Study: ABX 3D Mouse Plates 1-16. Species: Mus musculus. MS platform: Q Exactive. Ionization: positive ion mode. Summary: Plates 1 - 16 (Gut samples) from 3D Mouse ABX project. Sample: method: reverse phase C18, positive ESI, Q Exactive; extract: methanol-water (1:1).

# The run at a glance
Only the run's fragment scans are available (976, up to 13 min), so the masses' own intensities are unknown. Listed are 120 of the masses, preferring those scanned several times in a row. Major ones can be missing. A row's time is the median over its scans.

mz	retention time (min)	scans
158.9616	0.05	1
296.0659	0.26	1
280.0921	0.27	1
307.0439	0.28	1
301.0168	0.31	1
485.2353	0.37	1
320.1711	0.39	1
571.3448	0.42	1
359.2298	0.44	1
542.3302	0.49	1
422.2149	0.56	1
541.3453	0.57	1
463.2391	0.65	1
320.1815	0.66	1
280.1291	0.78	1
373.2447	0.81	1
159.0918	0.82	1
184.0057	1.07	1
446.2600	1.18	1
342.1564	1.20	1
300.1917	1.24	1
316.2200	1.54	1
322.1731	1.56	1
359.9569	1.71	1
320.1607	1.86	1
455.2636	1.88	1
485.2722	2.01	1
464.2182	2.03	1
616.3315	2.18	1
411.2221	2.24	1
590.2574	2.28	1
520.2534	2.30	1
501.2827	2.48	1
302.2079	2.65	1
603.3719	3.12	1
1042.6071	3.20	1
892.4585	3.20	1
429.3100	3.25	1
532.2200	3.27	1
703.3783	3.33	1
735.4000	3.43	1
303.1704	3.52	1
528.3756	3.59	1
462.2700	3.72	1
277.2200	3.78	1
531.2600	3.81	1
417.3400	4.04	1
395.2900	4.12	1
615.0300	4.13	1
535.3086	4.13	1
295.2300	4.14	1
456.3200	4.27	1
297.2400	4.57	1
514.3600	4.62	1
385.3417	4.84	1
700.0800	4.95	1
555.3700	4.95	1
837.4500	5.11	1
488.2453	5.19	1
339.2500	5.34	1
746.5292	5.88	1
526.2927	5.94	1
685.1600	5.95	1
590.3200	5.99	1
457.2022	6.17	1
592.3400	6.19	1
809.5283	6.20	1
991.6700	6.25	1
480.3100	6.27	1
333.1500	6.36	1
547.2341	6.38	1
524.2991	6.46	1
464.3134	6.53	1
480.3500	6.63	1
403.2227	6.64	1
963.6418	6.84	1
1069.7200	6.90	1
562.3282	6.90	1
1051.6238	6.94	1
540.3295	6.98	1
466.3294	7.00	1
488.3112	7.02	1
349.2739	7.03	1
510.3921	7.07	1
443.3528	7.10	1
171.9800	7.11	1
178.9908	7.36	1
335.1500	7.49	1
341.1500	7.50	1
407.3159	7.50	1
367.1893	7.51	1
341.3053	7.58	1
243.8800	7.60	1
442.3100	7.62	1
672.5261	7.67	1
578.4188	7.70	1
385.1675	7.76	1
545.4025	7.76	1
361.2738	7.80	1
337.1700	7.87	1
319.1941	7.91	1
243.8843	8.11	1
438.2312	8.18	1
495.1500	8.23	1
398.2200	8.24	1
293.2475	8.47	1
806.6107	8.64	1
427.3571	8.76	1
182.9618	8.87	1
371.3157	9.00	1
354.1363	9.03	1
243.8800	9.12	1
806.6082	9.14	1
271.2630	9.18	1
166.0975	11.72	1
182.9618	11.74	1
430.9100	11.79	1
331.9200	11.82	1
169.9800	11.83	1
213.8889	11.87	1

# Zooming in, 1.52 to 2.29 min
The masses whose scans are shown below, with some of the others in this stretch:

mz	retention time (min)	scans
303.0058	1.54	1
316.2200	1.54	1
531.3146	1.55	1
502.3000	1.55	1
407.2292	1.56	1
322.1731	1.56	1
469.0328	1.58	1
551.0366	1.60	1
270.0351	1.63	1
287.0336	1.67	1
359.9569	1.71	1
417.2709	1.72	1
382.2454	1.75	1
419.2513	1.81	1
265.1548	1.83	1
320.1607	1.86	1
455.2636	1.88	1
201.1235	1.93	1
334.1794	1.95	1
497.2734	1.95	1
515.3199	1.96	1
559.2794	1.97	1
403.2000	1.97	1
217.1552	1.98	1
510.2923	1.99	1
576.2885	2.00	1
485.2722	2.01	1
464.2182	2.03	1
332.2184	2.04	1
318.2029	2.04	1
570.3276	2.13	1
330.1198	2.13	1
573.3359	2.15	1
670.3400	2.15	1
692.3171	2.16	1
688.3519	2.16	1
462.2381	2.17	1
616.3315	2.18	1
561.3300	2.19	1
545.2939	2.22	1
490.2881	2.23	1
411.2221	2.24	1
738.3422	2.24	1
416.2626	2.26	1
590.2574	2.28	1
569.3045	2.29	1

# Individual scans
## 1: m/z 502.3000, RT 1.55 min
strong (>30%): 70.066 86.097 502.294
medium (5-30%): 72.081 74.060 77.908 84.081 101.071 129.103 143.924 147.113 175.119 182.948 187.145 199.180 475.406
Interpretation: C21H40N7O7+; most likely C21H39N7O7 as [M+H]+. No structure assigned. A better scan would help confirm this.
Peaks:
  m/z 502.294 C21H40N7O7+ (precursor)
  m/z 199.180 C11H23N2O+
  m/z 187.145 C9H19N2O2+
  m/z 175.119 C6H15N4O2+
  m/z 147.113 C6H15N2O2+
  m/z 129.103 C6H13N2O+
  m/z 101.071 C4H9N2O+
  m/z 86.097 C5H12N+
  m/z 84.081 C5H10N+
  m/z 74.060 C3H8NO+
  m/z 72.081 C4H10N+
  m/z 70.066 C4H8N+

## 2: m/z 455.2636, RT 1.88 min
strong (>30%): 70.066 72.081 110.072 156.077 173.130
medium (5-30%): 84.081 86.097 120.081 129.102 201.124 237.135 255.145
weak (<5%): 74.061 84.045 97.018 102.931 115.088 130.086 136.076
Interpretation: C20H35N6O6+; most likely C20H34N6O6 as [M+H]+. No structure assigned.
Peaks:
  m/z 255.145 C11H19N4O3+
  m/z 237.135 C11H17N4O2+
  m/z 201.124 C9H17N2O3+
  m/z 173.130 C8H17N2O2+
  m/z 156.077 C6H10N3O2+
  m/z 136.076 C8H10NO+
  m/z 130.086 C6H12NO2+
  m/z 129.102 C6H13N2O+
  m/z 120.081 C8H10N+
  m/z 115.088 C5H11N2O+
  m/z 110.072 C5H8N3+
  m/z 86.097 C5H12N+
  m/z 84.081 C5H10N+
  m/z 84.045 C4H6NO+
  m/z 74.061 C3H8NO+
  m/z 72.081 C4H10N+
  m/z 70.066 C4H8N+
Possible structures for C20H34N6O6 [M+H]+ (probability):
  CC(C)CC(NC(=O)C(N)CO)C(=O)NC(C(=O)NC(Cc1cnc[nH]1)C(=O)O)C(C)C (in silico) 8%
  CCC(C)C(NC(=O)C(N)CO)C(=O)NC(C(=O)NC(Cc1cnc[nH]1)C(=O)O)C(C)C (in silico) 5%
  other 87%

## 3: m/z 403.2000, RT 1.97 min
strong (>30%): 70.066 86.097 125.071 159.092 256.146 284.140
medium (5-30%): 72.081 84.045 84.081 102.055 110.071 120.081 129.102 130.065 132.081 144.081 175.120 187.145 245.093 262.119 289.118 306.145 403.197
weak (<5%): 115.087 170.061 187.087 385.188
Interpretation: Tentatively CC(O)C(NC(=O)C(Cc1c[nH]c2ccccc12)NC(=O)C1CCCN1)C(=O)O or a related isomer (C20H26N4O5, [M+H]+).
Peaks:
  m/z 403.197 C20H27N4O5+ (precursor)
  m/z 385.188 C20H25N4O4+
  m/z 306.145 C15H20N3O4+
  m/z 289.118 C15H17N2O4+
  m/z 284.140 C16H18N3O2+
  m/z 262.119 C13H16N3O3+
  m/z 256.146 C15H18N3O+
  m/z 245.093 C13H13N2O3+
  m/z 187.145 C9H19N2O2+
  m/z 187.087 C11H11N2O+
  m/z 175.120 C6H15N4O2+
  m/z 170.061 C11H8NO+
  m/z 159.092 C10H11N2+
  m/z 144.081 C10H10N+
  m/z 132.081 C9H10N+
  m/z 130.065 C9H8N+
  m/z 129.102 C6H13N2O+
  m/z 125.071 C6H9N2O+
  m/z 120.081 C8H10N+
  m/z 115.087 C5H11N2O+
  m/z 110.071 C5H8N3+
  m/z 102.055 C4H8NO2+
  m/z 86.097 C5H12N+
  m/z 84.081 C5H10N+
  m/z 84.045 C4H6NO+
  m/z 72.081 C4H10N+
  m/z 70.066 C4H8N+

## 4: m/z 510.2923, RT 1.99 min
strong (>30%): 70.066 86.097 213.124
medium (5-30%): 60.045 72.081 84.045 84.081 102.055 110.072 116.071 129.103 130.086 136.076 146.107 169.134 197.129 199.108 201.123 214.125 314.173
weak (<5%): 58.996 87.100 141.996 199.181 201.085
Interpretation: Best ion formula, uncertain: C22H41N5NaO7+. This ion alone may not settle the call.
Peaks:
  m/z 314.173 C17H25NNaO3+
  m/z 213.124 C10H17N2O3+
  m/z 201.123 C9H17N2O3+
  m/z 201.085 C6H14N2NaO4+
  m/z 199.181 C11H23N2O+
  m/z 199.108 C9H15N2O3+
  m/z 197.129 C10H17N2O2+
  m/z 169.134 C9H17N2O+
  m/z 136.076 C8H10NO+
  m/z 130.086 C6H12NO2+
  m/z 129.103 C6H13N2O+
  m/z 116.071 C5H10NO2+
  m/z 110.072 C5H8N3+
  m/z 102.055 C4H8NO2+
  m/z 86.097 C5H12N+
  m/z 84.081 C5H10N+
  m/z 84.045 C4H6NO+
  m/z 72.081 C4H10N+
  m/z 70.066 C4H8N+
  m/z 60.045 C2H6NO+

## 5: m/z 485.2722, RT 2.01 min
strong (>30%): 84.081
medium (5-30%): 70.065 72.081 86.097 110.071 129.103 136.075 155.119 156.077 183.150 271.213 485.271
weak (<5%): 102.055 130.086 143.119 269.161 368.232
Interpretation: C21H37N6O7+; most likely C21H36N6O7 as [M+H]+. No structure assigned. A better scan would help confirm this.
Peaks:
  m/z 485.271 C21H37N6O7+ (precursor)
  m/z 271.213 C13H27N4O2+
  m/z 183.150 C10H19N2O+
  m/z 156.077 C6H10N3O2+
  m/z 155.119 C8H15N2O+
  m/z 136.075 C8H10NO+
  m/z 129.103 C6H13N2O+
  m/z 110.071 C5H8N3+
  m/z 86.097 C5H12N+
  m/z 84.081 C5H10N+
  m/z 72.081 C4H10N+
  m/z 70.065 C4H8N+

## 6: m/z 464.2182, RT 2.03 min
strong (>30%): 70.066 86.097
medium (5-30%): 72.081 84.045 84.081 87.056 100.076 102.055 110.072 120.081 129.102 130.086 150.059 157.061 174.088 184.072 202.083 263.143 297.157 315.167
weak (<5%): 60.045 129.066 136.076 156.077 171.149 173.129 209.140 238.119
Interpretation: C18H34N5O7S+; most likely C18H33N5O7S as [M+H]+. No structure assigned.
Peaks:
  m/z 315.167 C13H23N4O5+
  m/z 297.157 C13H21N4O4+
  m/z 263.143 C11H23N2O3S+
  m/z 202.083 C7H12N3O4+
  m/z 184.072 C7H10N3O3+
  m/z 174.088 C6H12N3O3+
  m/z 173.129 C8H17N2O2+
  m/z 157.061 C6H9N2O3+
  m/z 156.077 C6H10N3O2+
  m/z 150.059 C5H12NO2S+
  m/z 130.086 C6H12NO2+
  m/z 129.102 C6H13N2O+
  m/z 120.081 C8H10N+
  m/z 110.072 C5H8N3+
  m/z 102.055 C4H8NO2+
  m/z 100.076 C5H10NO+
  m/z 87.056 C3H7N2O+
  m/z 86.097 C5H12N+
  m/z 84.081 C5H10N+
  m/z 84.045 C4H6NO+
  m/z 72.081 C4H10N+
  m/z 70.066 C4H8N+
Possible structures for C18H33N5O7S [M+H]+ (probability):
  CCC(C)C(NC(=O)C(CO)NC(=O)C(N)CC(N)=O)C(=O)NC(CCSC)C(=O)O (in silico) 10%
  CSCCC(NC(=O)C(CC(C)C)NC(=O)C(CO)NC(=O)C(N)CC(N)=O)C(=O)O (in silico) 6%
  other 84%

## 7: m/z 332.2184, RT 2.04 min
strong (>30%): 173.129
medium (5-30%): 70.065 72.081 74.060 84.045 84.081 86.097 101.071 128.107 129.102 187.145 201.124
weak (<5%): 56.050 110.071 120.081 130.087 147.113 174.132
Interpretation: C15H30N3O5+; most likely C15H29N3O5 as [M+H]+. No structure assigned.
Peaks:
  m/z 201.124 C9H17N2O3+
  m/z 187.145 C9H19N2O2+
  m/z 173.129 C8H17N2O2+
  m/z 129.102 C6H13N2O+
  m/z 128.107 C7H14NO+
  m/z 101.071 C4H9N2O+
  m/z 86.097 C5H12N+
  m/z 84.081 C5H10N+
  m/z 84.045 C4H6NO+
  m/z 74.060 C3H8NO+
  m/z 72.081 C4H10N+
  m/z 70.065 C4H8N+
Possible structures for C15H29N3O5 [M+H]+ (probability):
  Thr-Val-Leu, CC(C)CC(NC(=O)C(NC(=O)C(N)C(C)O)C(C)C)C(=O)O 20%
  Thr-Val-Ile, CCC(C)C(NC(=O)C(NC(=O)C(N)C(C)O)C(C)C)C(=O)O 14%
  other 66%

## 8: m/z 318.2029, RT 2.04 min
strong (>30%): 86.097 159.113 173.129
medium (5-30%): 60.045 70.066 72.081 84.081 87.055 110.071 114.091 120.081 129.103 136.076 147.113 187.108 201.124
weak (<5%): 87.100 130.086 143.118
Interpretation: C14H28N3O5+; most likely C14H27N3O5 as [M+H]+. No structure assigned.
Peaks:
  m/z 201.124 C9H17N2O3+
  m/z 187.108 C8H15N2O3+
  m/z 173.129 C8H17N2O2+
  m/z 159.113 C7H15N2O2+
  m/z 147.113 C6H15N2O2+
  m/z 136.076 C8H10NO+
  m/z 130.086 C6H12NO2+
  m/z 129.103 C6H13N2O+
  m/z 120.081 C8H10N+
  m/z 114.091 C6H12NO+
  m/z 110.071 C5H8N3+
  m/z 87.055 C3H7N2O+
  m/z 86.097 C5H12N+
  m/z 84.081 C5H10N+
  m/z 72.081 C4H10N+
  m/z 70.066 C4H8N+
  m/z 60.045 C2H6NO+
Possible structures for C14H27N3O5 [M+H]+ (probability):
  Ser-Val-Ile, CCC(C)C(NC(=O)C(NC(=O)C(N)CO)C(C)C)C(=O)O 20%
  Ser-Val-Leu, CC(C)CC(NC(=O)C(NC(=O)C(N)CO)C(C)C)C(=O)O 15%
  Ser-Leu-Val, CC(C)CC(NC(=O)C(N)CO)C(=O)NC(C(=O)O)C(C)C 7%
  other 58%

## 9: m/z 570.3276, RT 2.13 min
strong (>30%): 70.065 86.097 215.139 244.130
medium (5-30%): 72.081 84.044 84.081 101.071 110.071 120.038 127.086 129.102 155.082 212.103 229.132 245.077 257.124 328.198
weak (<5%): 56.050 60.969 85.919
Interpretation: Best ion formula, uncertain: C29H48NO10+. The call may need more than this one scan.
Peaks:
  m/z 328.198 C13H30NO8+
  m/z 257.124 C9H21O8+

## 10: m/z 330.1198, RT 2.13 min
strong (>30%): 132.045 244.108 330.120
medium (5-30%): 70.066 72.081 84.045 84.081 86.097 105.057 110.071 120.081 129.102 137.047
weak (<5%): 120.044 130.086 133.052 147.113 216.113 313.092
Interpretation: Formula candidates: C15H16N5O4+, score 0.66. If right, neutral C15H15N5O4, [M+H]+. Assuming C15H16N5O4+: fragments: 244.108 C13H14N3O2+, 132.045 C8H6NO+, 120.081 C8H10N+, 110.071 C5H8N3+, 84.081 C5H10N+, 84.045 C4H6NO+, 72.081 C4H10N+, 70.066 C4H8N+. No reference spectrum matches.

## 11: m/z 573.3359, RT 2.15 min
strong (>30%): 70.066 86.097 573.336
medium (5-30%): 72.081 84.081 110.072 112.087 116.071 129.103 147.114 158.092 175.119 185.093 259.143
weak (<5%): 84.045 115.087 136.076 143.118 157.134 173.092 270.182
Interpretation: Best ion formula, uncertain: C24H45N8O8+.
Peaks:
  m/z 573.336 C24H45N8O8+ (precursor)
  m/z 259.143 C11H15N8+
  m/z 185.093 C8H13N2O3+
  m/z 175.119 C6H15N4O2+
  m/z 158.092 C6H12N3O2+
  m/z 129.103 C6H13N2O+
  m/z 116.071 C5H10NO2+
  m/z 112.087 C5H10N3+
  m/z 110.072 C5H8N3+
  m/z 86.097 C5H12N+
  m/z 84.081 C5H10N+
  m/z 72.081 C4H10N+
  m/z 70.066 C4H8N+

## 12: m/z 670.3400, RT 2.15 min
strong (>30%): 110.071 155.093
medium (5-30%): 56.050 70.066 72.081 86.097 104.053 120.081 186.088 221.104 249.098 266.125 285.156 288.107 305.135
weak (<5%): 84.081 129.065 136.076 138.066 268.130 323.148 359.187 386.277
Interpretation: Small ions: 155.093 C6H11N4O+, 120.081 C8H10N+, 110.071 C5H8N3+, 86.097 C5H12N+, 72.081 C4H10N+, 70.066 C4H8N+, 56.050 C3H6N+. Commonly read as 110.071 (histidine immonium), 70.066 (proline immonium), though other structures fit. Formula: undetermined. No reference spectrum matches.

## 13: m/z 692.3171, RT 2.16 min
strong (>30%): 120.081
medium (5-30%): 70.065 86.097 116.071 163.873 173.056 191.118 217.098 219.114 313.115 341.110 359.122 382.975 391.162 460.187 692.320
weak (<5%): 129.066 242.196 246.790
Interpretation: C28H47N9NaO8S+; most likely C28H47N9O8S as [M+Na]+. No structure assigned. This ion alone may not settle the call.
Peaks:
  m/z 692.320 C28H47N9NaO8S+ (precursor)
  m/z 191.118 C11H15N2O+
  m/z 173.056 C6H9N2O4+
  m/z 129.066 C5H9N2O2+
  m/z 120.081 C8H10N+
  m/z 116.071 C5H10NO2+
  m/z 86.097 C5H12N+
  m/z 70.065 C4H8N+

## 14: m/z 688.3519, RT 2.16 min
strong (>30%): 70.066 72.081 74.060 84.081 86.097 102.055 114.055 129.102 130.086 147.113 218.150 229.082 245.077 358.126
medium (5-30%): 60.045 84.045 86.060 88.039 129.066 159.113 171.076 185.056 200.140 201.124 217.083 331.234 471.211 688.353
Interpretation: Best ion formula, uncertain: C29H50N7O12+.
Peaks:
  m/z 688.353 C29H50N7O12+ (precursor)
  m/z 331.234 C15H31N4O4+
  m/z 245.077 C9H13N2O6+
  m/z 229.082 C9H13N2O5+
  m/z 218.150 C9H20N3O3+
  m/z 201.124 C9H17N2O3+
  m/z 200.140 C9H18N3O2+
  m/z 185.056 C7H9N2O4+
  m/z 171.076 C7H11N2O3+
  m/z 159.113 C7H15N2O2+
  m/z 147.113 C6H15N2O2+
  m/z 130.086 C6H12NO2+
  m/z 129.102 C6H13N2O+
  m/z 129.066 C5H9N2O2+
  m/z 114.055 C5H8NO2+
  m/z 102.055 C4H8NO2+
  m/z 88.039 C3H6NO2+
  m/z 86.097 C5H12N+
  m/z 86.060 C4H8NO+
  m/z 84.081 C5H10N+
  m/z 84.045 C4H6NO+
  m/z 74.060 C3H8NO+
  m/z 72.081 C4H10N+
  m/z 70.066 C4H8N+
  m/z 60.045 C2H6NO+

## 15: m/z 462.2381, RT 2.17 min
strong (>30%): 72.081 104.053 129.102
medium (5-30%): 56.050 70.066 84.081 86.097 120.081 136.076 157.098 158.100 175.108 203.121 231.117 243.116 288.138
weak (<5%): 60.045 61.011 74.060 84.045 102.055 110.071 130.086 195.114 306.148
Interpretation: Best ion formula, uncertain: C19H36N5O6S+.
Peaks:
  m/z 306.148 C12H24N3O4S+
  m/z 288.138 C12H22N3O3S+
  m/z 243.116 C11H19N2O2S+
  m/z 203.121 C9H19N2OS+
  m/z 175.108 C7H15N2O3+
  m/z 157.098 C7H13N2O2+
  m/z 136.076 C8H10NO+
  m/z 130.086 C6H12NO2+
  m/z 129.102 C6H13N2O+
  m/z 120.081 C8H10N+
  m/z 110.071 C5H8N3+
  m/z 104.053 C4H10NS+
  m/z 86.097 C5H12N+
  m/z 84.081 C5H10N+
  m/z 84.045 C4H6NO+
  m/z 72.081 C4H10N+
  m/z 70.066 C4H8N+
  m/z 56.050 C3H6N+

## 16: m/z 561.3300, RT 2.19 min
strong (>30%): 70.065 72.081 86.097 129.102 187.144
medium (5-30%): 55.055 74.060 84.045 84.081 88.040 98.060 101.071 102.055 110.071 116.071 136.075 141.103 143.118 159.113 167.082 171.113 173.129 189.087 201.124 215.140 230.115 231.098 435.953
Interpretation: Small ions: 173.129 C8H17N2O2+, 171.113 C8H15N2O2+, 167.082 C8H11N2O2+, 159.113 C7H15N2O2+, 143.118 C7H15N2O+, 141.103 C7H13N2O+, 129.102 C6H13N2O+, 116.071 C5H10NO2+, 110.071 C5H8N3+, 102.055 C4H8NO2+, 101.071 C4H9N2O+, 98.060 C5H8NO+, 88.040 C3H6NO2+, 86.097 C5H12N+, 84.081 C5H10N+, 84.045 C4H6NO+, 74.060 C3H8NO+, 72.081 C4H10N+, 70.065 C4H8N+, 55.055 C4H7+. Commonly read as 110.071 (histidine immonium), 86.097 (leucine or isoleucine immonium), 84.081 (lysine or pipecolate immonium), though other structures fit. Formula: undetermined. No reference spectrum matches.

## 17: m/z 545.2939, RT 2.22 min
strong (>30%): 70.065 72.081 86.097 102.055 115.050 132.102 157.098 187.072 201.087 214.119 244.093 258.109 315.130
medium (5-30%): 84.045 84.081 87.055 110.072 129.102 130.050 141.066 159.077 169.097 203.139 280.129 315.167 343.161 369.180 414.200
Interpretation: Best ion formula, uncertain: C23H41N6O9+.
Peaks:
  m/z 414.200 C17H28N5O7+
  m/z 369.180 C18H27NO7+•
  m/z 343.161 C14H23N4O6+
  m/z 315.167 C13H23N4O5+
  m/z 315.130 C12H19N4O6+
  m/z 280.129 C13H18N3O4+
  m/z 258.109 C10H16N3O5+
  m/z 244.093 C9H14N3O5+
  m/z 214.119 C9H16N3O3+
  m/z 203.139 C9H19N2O3+
  m/z 201.087 C8H13N2O4+
  m/z 187.072 C7H11N2O4+
  m/z 169.097 C8H13N2O2+
  m/z 159.077 C6H11N2O3+
  m/z 157.098 C7H13N2O2+
  m/z 141.066 C6H9N2O2+
  m/z 132.102 C6H14NO2+
  m/z 130.050 C5H8NO3+
  m/z 129.102 C6H13N2O+
  m/z 115.050 C4H7N2O2+
  m/z 110.072 C5H8N3+
  m/z 102.055 C4H8NO2+
  m/z 87.055 C3H7N2O+
  m/z 86.097 C5H12N+
  m/z 84.081 C5H10N+
  m/z 84.045 C4H6NO+
  m/z 72.081 C4H10N+
  m/z 70.065 C4H8N+

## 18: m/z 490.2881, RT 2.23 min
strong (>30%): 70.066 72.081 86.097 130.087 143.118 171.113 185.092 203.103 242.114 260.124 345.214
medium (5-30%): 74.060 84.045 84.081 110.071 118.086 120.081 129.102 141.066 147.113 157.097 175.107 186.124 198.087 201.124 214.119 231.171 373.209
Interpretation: C21H40N5O8+; most likely C21H39N5O8 as [M+H]+. No structure assigned. Class: Polypeptides.
Peaks:
  m/z 373.209 C16H29N4O6+
  m/z 345.214 C15H29N4O5+
  m/z 260.124 C10H18N3O5+
  m/z 242.114 C10H16N3O4+
  m/z 231.171 C11H23N2O3+
  m/z 214.119 C9H16N3O3+
  m/z 203.103 C8H15N2O4+
  m/z 201.124 C9H17N2O3+
  m/z 198.087 C8H12N3O3+
  m/z 186.124 C8H16N3O2+
  m/z 185.092 C8H13N2O3+
  m/z 175.107 C7H15N2O3+
  m/z 171.113 C8H15N2O2+
  m/z 157.097 C7H13N2O2+
  m/z 147.113 C6H15N2O2+
  m/z 143.118 C7H15N2O+
  m/z 141.066 C6H9N2O2+
  m/z 130.087 C6H12NO2+
  m/z 129.102 C6H13N2O+
  m/z 120.081 C8H10N+
  m/z 118.086 C5H12NO2+
  m/z 110.071 C5H8N3+
  m/z 86.097 C5H12N+
  m/z 84.081 C5H10N+
  m/z 84.045 C4H6NO+
  m/z 74.060 C3H8NO+
  m/z 72.081 C4H10N+
  m/z 70.066 C4H8N+

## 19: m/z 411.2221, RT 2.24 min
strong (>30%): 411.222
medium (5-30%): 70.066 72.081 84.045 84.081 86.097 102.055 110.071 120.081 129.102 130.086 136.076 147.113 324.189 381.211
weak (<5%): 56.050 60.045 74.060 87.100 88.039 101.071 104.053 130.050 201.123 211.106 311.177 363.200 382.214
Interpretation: Precursor loses CH2O to 381.211. Small ions: 147.113 C6H15N2O2+, 136.076 C8H10NO+, 130.086 C6H12NO2+, 129.102 C6H13N2O+, 120.081 C8H10N+, 110.071 C5H8N3+, 102.055 C4H8NO2+, 101.071 C4H9N2O+, 86.097 C5H12N+, 84.081 C5H10N+, 84.045 C4H6NO+, 72.081 C4H10N+, 70.066 C4H8N+, 60.045 C2H6NO+, 56.050 C3H6N+. Commonly read as 136.076 (tyrosine immonium), 120.081 (phenylalanine immonium), 110.071 (histidine immonium), though other structures fit. Formula: undetermined. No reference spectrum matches.

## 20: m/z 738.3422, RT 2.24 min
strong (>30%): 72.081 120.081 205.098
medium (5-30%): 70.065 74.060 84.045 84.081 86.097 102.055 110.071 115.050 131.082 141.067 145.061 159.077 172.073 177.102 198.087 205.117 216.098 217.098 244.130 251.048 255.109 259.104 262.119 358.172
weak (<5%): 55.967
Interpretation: Small ions: 159.077 C6H11N2O3+, 145.061 C5H9N2O3+, 131.082 C5H11N2O2+, 120.081 C8H10N+, 115.050 C4H7N2O2+, 110.071 C5H8N3+, 102.055 C4H8NO2+, 86.097 C5H12N+, 84.081 C5H10N+, 84.045 C4H6NO+, 74.060 C3H8NO+, 72.081 C4H10N+, 70.065 C4H8N+. Commonly read as 120.081 (phenylalanine immonium), 70.065 (proline immonium), though other structures fit. Formula: undetermined. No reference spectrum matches.

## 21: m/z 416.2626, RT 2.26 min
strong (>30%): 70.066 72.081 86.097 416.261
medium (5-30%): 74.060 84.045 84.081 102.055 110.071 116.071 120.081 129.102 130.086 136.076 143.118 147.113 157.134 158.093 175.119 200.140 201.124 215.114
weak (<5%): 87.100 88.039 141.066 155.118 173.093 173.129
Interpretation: Small ions: 158.093 C6H12N3O2+, 157.134 C8H17N2O+, 147.113 C6H15N2O2+, 143.118 C7H15N2O+, 136.076 C8H10NO+, 130.086 C6H12NO2+, 129.102 C6H13N2O+, 120.081 C8H10N+, 116.071 C5H10NO2+, 110.071 C5H8N3+, 102.055 C4H8NO2+, 86.097 C5H12N+, 84.081 C5H10N+, 84.045 C4H6NO+, 74.060 C3H8NO+, 72.081 C4H10N+, 70.066 C4H8N+. Commonly read as 110.071 (histidine immonium), 86.097 (leucine or isoleucine immonium), 84.081 (lysine or pipecolate immonium), though other structures fit. Formula: undetermined. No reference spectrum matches.

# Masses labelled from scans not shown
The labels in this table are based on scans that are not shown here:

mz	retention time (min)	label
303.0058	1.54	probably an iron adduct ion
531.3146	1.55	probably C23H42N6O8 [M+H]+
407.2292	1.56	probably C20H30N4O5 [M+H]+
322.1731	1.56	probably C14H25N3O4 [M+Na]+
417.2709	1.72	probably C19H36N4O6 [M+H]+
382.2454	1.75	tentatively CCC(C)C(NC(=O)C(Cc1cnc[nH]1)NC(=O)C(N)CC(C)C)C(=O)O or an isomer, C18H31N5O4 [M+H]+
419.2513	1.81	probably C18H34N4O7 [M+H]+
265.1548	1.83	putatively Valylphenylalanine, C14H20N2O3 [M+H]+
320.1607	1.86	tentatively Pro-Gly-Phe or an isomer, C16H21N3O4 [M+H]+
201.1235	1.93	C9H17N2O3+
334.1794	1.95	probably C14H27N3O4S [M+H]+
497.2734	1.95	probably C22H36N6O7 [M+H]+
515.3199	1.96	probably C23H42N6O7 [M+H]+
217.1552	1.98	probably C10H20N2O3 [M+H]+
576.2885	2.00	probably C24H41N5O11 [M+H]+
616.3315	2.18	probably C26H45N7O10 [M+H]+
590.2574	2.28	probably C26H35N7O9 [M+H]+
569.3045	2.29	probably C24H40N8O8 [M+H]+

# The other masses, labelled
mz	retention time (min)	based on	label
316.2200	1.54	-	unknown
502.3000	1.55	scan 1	probably C21H39N7O7 [M+H]+
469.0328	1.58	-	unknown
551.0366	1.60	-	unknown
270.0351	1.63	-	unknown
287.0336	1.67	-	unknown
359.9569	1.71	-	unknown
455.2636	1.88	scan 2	probably C20H34N6O6 [M+H]+
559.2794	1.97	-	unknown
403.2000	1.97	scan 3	tentatively CC(O)C(NC(=O)C(Cc1c[nH]c2ccccc12)NC(=O)C1CCCN1)C(=O)O or an isomer, C20H26N4O5 [M+H]+
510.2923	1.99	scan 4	tentatively C22H41N5NaO7+
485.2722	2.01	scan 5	probably C21H36N6O7 [M+H]+
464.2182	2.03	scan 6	probably C18H33N5O7S [M+H]+
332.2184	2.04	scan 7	probably C15H29N3O5 [M+H]+
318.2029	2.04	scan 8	probably C14H27N3O5 [M+H]+
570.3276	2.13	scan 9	tentatively C29H48NO10+
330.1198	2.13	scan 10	unknown
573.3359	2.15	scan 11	tentatively C24H45N8O8+
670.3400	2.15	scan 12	unknown
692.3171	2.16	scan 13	probably C28H47N9O8S [M+Na]+
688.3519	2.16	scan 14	tentatively C29H50N7O12+
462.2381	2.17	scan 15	tentatively C19H36N5O6S+
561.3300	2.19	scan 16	unknown
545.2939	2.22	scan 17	tentatively C23H41N6O9+
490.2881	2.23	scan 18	probably C21H39N5O8 [M+H]+
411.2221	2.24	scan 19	unknown
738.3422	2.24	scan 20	unknown
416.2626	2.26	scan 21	unknown